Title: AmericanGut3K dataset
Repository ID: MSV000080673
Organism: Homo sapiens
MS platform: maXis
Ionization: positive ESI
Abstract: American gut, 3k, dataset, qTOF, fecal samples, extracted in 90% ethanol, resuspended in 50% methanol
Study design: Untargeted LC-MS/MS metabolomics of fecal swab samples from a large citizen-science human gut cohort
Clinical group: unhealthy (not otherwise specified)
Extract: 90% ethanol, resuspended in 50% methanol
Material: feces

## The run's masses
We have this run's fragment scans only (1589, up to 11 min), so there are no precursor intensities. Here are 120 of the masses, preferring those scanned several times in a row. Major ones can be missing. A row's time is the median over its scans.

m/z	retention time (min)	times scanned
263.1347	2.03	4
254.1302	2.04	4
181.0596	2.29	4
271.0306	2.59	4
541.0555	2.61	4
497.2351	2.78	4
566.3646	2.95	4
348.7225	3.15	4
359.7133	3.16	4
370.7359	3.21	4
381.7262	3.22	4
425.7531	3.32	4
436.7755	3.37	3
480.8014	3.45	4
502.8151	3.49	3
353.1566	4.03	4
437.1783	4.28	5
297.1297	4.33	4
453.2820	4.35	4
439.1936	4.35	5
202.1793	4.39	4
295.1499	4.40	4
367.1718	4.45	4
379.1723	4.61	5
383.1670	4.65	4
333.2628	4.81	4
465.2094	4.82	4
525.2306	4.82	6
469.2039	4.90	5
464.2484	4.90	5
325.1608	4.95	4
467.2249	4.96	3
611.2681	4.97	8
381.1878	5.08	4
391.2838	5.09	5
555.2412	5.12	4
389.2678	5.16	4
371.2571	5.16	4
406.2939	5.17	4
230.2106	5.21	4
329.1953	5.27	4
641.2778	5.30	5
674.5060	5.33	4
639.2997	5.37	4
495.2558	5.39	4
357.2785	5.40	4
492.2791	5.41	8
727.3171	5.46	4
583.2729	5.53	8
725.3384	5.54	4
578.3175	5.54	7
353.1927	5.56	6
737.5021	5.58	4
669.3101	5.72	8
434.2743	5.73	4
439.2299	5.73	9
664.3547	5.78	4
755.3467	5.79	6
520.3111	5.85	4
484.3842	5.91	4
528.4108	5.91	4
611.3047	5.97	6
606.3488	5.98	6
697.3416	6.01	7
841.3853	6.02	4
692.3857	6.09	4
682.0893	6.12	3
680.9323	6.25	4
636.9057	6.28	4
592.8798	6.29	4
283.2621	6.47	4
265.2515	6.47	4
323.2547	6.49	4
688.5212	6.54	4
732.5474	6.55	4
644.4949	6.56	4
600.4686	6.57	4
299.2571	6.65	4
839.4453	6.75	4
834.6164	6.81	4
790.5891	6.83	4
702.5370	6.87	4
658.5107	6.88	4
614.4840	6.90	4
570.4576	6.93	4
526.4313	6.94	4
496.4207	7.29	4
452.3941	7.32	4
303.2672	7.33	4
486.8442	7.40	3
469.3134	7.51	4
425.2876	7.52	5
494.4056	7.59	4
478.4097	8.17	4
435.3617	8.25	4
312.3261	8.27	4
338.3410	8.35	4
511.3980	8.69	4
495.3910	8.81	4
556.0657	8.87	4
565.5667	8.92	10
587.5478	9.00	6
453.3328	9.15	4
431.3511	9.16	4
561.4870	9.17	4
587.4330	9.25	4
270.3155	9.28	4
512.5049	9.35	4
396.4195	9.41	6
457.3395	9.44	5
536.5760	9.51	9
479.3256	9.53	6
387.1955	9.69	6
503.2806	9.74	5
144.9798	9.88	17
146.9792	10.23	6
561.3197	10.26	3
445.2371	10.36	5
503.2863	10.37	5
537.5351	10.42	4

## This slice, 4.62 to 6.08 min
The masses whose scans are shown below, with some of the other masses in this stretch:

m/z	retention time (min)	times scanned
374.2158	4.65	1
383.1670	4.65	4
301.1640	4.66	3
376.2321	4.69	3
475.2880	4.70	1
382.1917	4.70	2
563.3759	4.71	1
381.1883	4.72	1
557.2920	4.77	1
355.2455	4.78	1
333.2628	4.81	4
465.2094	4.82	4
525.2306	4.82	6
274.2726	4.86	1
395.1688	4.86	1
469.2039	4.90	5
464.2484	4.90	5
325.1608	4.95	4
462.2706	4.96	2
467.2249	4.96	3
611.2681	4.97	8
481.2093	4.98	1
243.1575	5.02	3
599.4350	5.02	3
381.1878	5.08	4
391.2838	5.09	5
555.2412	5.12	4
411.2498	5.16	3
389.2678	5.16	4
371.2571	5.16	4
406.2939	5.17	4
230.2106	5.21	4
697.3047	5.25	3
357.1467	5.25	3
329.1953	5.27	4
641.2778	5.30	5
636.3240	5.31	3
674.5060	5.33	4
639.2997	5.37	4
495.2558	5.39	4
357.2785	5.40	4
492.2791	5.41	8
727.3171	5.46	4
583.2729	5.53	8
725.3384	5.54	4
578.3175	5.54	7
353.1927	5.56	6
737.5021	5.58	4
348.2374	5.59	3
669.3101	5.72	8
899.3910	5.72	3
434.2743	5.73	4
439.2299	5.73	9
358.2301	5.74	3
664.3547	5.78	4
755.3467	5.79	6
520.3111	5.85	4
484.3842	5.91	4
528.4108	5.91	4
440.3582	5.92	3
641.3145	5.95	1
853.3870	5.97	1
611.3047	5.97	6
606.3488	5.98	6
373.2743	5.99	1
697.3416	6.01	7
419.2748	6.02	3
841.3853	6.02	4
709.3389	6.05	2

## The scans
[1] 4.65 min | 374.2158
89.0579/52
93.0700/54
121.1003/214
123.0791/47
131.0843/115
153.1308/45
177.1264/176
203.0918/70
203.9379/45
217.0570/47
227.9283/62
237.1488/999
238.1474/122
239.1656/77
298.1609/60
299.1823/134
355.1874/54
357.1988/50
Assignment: Tentative composition C18H32NO7+. A better scan would help confirm this.
Peaks: 93.0700 C7H9+; 121.1003 C9H13+; 131.0843 C10H11+; 177.1264 C12H17O+; 203.0918 C9H15O5+; 237.1488 C14H21O3+
Chance of each structure for C18H28O7 [M+NH4]+: CC12CC=CC3C1CC(O)C2(C)C3OC1OC(CO)C(O)C(O)C1O, p=15%; something else, p=85%

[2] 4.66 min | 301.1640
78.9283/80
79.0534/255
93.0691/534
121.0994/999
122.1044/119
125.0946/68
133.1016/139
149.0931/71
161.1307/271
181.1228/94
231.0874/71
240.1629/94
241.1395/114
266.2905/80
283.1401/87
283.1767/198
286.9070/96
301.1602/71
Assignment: Tentative composition C15H25O6+. A better scan would help confirm this. Some main peaks are unassigned, so the spectrum may be mixed.

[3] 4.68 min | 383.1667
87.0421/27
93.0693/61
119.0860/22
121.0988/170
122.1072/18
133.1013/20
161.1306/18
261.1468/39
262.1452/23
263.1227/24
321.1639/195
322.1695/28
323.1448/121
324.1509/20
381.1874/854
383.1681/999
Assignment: C17H28NaO8+; most likely C17H28O8 as [M+Na]+. No structure assigned.

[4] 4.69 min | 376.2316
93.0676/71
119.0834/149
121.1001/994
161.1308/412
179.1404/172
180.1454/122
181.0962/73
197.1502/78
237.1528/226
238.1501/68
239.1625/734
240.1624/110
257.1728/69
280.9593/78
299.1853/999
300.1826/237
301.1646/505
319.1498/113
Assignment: C18H34NO7+; most likely C18H30O7 as [M+NH4]+. No structure assigned. A better scan would help confirm this.
Peaks: 121.1001 C9H13+; 239.1625 C14H23O3+; 257.1728 C14H25O4+; 299.1853 C16H27O5+; 301.1646 C15H25O6+

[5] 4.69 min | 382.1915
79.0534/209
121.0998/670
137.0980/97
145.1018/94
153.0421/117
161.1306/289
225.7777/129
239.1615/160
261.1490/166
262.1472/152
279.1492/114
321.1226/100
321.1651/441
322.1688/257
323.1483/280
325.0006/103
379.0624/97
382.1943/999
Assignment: Precursor loses C2H4O2 to 322.1688. Fragments with one fitting formula: 145.1018 C11H13+, 79.0534 C6H7+. Formula: undetermined. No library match.

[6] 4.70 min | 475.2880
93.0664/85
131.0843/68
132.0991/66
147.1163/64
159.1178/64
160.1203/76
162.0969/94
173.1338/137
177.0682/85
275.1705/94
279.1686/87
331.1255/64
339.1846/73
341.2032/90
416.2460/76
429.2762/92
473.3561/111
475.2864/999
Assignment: Tentative composition C28H43O4S+. A better scan would help confirm this.

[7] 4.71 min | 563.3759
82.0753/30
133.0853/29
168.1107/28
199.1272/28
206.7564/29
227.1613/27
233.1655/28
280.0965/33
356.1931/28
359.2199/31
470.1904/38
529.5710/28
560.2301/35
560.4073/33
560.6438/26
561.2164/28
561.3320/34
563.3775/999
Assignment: Tentative composition C27H56NaO10+. Another ion of the same compound would help confirm this.

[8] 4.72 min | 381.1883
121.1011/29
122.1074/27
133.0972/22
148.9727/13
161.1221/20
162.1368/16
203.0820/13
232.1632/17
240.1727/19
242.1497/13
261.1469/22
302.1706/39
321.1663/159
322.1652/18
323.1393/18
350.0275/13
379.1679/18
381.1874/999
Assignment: Elutes with scan 4, and together they fit one molecule, C18H30O7, as [M+NH4]+ there and [M+Na]+ here. That would make the ion C18H30NaO7+.
Peaks: 121.1011 C9H13+; 321.1663 C16H26NaO5+; 381.1874 C18H30NaO7+ precursor

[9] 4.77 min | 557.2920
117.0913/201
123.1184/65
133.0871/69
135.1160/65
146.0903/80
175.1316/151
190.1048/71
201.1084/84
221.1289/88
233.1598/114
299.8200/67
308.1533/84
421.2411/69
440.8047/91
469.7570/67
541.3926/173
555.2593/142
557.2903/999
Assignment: Fragments with one fitting formula: 135.1160 C10H15+, 117.0913 C6H13O2+. Formula: undetermined. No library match.

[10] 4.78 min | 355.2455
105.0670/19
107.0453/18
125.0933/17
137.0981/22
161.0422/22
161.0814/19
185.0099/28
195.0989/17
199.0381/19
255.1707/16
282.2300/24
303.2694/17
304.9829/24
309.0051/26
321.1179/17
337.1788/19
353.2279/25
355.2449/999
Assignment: Composition C18H36NaO5+; not identified further. Another ion of the same compound would help confirm this.

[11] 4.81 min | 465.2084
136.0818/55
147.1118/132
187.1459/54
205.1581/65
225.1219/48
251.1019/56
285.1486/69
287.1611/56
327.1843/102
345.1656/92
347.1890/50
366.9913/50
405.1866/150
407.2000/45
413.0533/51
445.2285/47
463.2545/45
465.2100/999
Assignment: Tentative composition C22H34NaO9+. A better scan would help confirm this.

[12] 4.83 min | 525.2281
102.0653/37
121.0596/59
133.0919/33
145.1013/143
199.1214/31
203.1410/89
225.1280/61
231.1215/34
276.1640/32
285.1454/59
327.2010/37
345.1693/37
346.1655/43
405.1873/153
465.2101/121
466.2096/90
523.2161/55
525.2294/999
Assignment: Tentative composition C24H38NaO11+. A better scan would help confirm this.

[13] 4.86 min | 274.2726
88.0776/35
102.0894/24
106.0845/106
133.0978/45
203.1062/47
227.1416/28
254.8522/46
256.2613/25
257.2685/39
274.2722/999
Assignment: Tentative composition C16H36NO2+. A better scan would help confirm this.

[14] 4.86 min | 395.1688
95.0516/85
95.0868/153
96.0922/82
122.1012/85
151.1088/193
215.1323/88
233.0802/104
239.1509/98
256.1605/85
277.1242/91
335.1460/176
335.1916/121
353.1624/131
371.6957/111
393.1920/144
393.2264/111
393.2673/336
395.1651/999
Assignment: Precursor loses C2H4O2 to 335.1460. Formula: undetermined. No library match.

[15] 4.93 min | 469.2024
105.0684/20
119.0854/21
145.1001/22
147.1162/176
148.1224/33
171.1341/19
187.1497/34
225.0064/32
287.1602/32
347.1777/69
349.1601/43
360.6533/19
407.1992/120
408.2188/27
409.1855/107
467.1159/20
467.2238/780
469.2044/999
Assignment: Tentative composition C21H34NaO10+. A better scan would help confirm this.

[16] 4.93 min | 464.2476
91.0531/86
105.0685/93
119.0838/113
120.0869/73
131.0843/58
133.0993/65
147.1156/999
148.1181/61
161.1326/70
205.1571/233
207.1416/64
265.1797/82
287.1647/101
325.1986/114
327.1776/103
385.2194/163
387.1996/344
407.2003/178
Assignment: Tentative composition C21H38NO10+.
Peaks: 91.0531 C7H7+; 131.0843 C10H11+; 147.1156 C11H15+; 161.1326 C12H17+; 205.1571 C14H21O+; 265.1797 C16H25O3+; 287.1647 C18H23O3+; 325.1986 C18H29O5+; 327.1776 C17H27O6+; 385.2194 C20H33O7+; 387.1996 C19H31O8+

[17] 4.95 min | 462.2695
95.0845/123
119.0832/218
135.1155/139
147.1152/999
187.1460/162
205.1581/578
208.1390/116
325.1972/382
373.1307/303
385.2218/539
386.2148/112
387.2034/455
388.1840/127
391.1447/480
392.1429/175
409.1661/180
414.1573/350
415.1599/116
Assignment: Composition C22H40NO9+; not identified further. A better scan would help confirm this. Some main peaks are unassigned, so the spectrum may be mixed.

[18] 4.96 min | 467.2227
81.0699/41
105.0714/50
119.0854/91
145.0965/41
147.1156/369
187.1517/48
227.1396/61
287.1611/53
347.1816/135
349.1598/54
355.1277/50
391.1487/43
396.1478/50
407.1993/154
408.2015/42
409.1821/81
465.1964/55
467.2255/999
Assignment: Tentative composition C22H36NaO9+. A better scan would help confirm this.
Peaks: 81.0699 C6H9+; 119.0854 C9H11+; 147.1156 C11H15+; 227.1396 C14H20NaO+; 287.1611 C16H24NaO3+; 347.1816 C18H28NaO5+; 349.1598 C17H26NaO6+; 409.1821 C19H30NaO8+; 467.2255 C22H36NaO9+ precursor

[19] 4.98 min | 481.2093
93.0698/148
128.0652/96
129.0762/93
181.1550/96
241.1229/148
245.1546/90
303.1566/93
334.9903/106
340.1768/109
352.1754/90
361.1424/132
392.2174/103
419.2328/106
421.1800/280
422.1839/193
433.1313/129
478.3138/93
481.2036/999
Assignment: Fragments with one fitting formula: 93.0698 C7H9+. Formula: undetermined. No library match.

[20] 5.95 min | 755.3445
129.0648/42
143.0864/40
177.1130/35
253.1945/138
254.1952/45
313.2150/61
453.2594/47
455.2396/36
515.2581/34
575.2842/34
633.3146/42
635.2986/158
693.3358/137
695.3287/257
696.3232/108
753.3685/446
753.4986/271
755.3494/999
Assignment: Fragments with one fitting formula: 129.0648 C5H9N2O2+. Formula: undetermined. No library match.

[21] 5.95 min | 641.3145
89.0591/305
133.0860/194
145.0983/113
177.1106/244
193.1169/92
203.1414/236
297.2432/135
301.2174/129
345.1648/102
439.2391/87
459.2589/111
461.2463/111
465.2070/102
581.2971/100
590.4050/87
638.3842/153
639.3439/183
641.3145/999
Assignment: Fragments with one fitting formula: 133.0860 C6H13O3+, 89.0591 C4H9O2+. Often a marker: 133.0860 (polyethylene glycol unit), 89.0591 (polyethylene glycol unit); isomers are possible. Formula: undetermined. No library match.

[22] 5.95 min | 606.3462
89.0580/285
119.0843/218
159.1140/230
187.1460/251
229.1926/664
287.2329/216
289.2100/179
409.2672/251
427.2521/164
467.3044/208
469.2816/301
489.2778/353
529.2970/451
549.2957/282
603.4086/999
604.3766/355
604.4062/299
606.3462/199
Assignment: Tentative composition C29H52NO12+. A better scan would help confirm this. Some main peaks are unassigned, so the spectrum may be mixed.

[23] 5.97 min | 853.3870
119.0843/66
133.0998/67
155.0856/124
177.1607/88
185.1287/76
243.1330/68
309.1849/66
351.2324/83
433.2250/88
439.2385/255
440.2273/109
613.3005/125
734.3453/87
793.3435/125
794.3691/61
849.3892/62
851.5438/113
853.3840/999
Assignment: Fragments with one fitting formula: 155.0856 C12H11+. Formula: undetermined. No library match.

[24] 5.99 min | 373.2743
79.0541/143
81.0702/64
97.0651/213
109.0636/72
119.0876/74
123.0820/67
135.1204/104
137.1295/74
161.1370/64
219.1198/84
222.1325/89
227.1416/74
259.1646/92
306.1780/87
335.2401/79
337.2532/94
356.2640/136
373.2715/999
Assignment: Composition C24H37O3+; not identified further.

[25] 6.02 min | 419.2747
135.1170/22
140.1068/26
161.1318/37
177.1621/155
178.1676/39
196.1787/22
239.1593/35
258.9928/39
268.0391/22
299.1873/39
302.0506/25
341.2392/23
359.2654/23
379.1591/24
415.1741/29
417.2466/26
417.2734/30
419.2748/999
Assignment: Fragments with one fitting formula: 161.1318 C12H17+, 135.1170 C10H15+. Formula: undetermined. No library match.

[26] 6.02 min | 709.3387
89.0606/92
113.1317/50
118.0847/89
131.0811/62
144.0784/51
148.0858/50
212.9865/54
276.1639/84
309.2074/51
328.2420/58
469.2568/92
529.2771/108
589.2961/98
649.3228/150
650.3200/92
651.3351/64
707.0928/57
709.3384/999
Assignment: Tentative composition C34H54NaO14+. A better scan would help confirm this.

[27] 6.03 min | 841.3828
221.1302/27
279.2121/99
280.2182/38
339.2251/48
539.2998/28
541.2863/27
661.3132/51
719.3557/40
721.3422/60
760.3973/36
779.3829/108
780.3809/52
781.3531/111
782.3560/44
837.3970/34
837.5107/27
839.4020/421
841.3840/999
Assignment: Tentative composition C41H54N8NaO10+. A better scan would help confirm this.
Peaks: 279.2121 C10H27N6O3+; 760.3973 C40H54N7O8+; 779.3829 C40H52N8NaO7+; 781.3531 C40H50N6NaO9+; 841.3840 C41H54N8NaO10+ precursor

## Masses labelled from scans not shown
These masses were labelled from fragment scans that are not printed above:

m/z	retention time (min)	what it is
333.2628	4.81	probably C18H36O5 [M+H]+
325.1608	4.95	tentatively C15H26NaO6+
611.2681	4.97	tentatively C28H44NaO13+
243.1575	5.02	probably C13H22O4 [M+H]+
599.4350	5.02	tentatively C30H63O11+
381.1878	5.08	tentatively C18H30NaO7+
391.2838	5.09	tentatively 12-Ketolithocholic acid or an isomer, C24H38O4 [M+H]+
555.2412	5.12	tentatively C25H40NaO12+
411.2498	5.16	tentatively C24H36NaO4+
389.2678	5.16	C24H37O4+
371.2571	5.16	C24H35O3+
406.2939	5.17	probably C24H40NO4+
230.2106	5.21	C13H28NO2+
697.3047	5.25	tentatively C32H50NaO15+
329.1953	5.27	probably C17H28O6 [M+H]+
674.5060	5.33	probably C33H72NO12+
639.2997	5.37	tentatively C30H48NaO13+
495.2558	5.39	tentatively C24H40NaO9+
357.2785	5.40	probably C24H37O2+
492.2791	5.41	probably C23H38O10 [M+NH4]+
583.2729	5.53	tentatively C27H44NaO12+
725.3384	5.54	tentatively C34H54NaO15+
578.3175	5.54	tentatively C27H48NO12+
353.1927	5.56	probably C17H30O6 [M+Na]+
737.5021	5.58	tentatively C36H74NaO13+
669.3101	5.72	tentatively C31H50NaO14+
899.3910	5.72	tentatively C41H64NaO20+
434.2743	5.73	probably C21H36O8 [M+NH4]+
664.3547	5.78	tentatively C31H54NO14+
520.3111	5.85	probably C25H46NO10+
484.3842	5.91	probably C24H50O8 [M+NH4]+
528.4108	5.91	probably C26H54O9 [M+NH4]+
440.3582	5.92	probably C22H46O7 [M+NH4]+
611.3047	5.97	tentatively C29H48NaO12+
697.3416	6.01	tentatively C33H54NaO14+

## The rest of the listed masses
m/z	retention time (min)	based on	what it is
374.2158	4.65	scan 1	tentatively C18H32NO7+
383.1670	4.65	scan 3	probably C17H28O8 [M+Na]+
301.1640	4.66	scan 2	tentatively C15H25O6+ (the spectrum may be mixed)
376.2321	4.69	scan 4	probably C18H30O7 [M+NH4]+
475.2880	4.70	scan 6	tentatively C28H43O4S+
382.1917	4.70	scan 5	unknown
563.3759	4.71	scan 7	tentatively C27H56NaO10+
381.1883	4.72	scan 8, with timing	probably [M+Na]+ of the molecule that gives 376.2321 (C18H30O7)
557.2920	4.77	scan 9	unknown
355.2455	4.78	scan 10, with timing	probably [M+Na]+ of the molecule that gives 333.2628 (C18H36O5)
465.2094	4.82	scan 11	tentatively C22H34NaO9+
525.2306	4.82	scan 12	tentatively C24H38NaO11+
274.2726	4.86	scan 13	tentatively C16H36NO2+
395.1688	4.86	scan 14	unknown
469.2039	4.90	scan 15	tentatively C21H34NaO10+
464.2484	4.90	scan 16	tentatively C21H38NO10+
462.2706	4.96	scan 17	probably C22H40NO9+ (the spectrum may be mixed)
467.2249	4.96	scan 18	tentatively C22H36NaO9+
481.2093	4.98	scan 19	unknown
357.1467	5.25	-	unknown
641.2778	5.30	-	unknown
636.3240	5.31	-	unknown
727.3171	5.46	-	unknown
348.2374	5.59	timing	probably [M+NH4]+ of the molecule that gives 353.1927 (C17H30O6)
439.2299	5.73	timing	probably [M+Na]+ of the molecule that gives 434.2743 (C21H36O8)
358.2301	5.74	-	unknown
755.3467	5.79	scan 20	unknown
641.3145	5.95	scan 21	unknown
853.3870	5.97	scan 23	unknown
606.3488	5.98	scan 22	tentatively C29H52NO12+ (the spectrum may be mixed)
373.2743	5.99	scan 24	probably C24H37O3+
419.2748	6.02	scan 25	unknown
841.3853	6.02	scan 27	tentatively C41H54N8NaO10+
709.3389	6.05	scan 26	tentatively C34H54NaO14+

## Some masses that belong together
- At 4.69 min, 2 masses probably come from one molecule, C18H30O7: 376.2321 [M+NH4]+ and 381.1883 [M+Na]+.
- At 4.81 min, 2 masses probably come from one molecule, C18H36O5: 333.2628 [M+H]+ and 355.2455 [M+Na]+.
- At 5.56 min, 2 masses probably come from one molecule, C17H30O6: 353.1927 [M+Na]+ and 348.2374 [M+NH4]+.
- At 5.73 min, 2 masses probably come from one molecule, C21H36O8: 434.2743 [M+NH4]+ and 439.2299 [M+Na]+.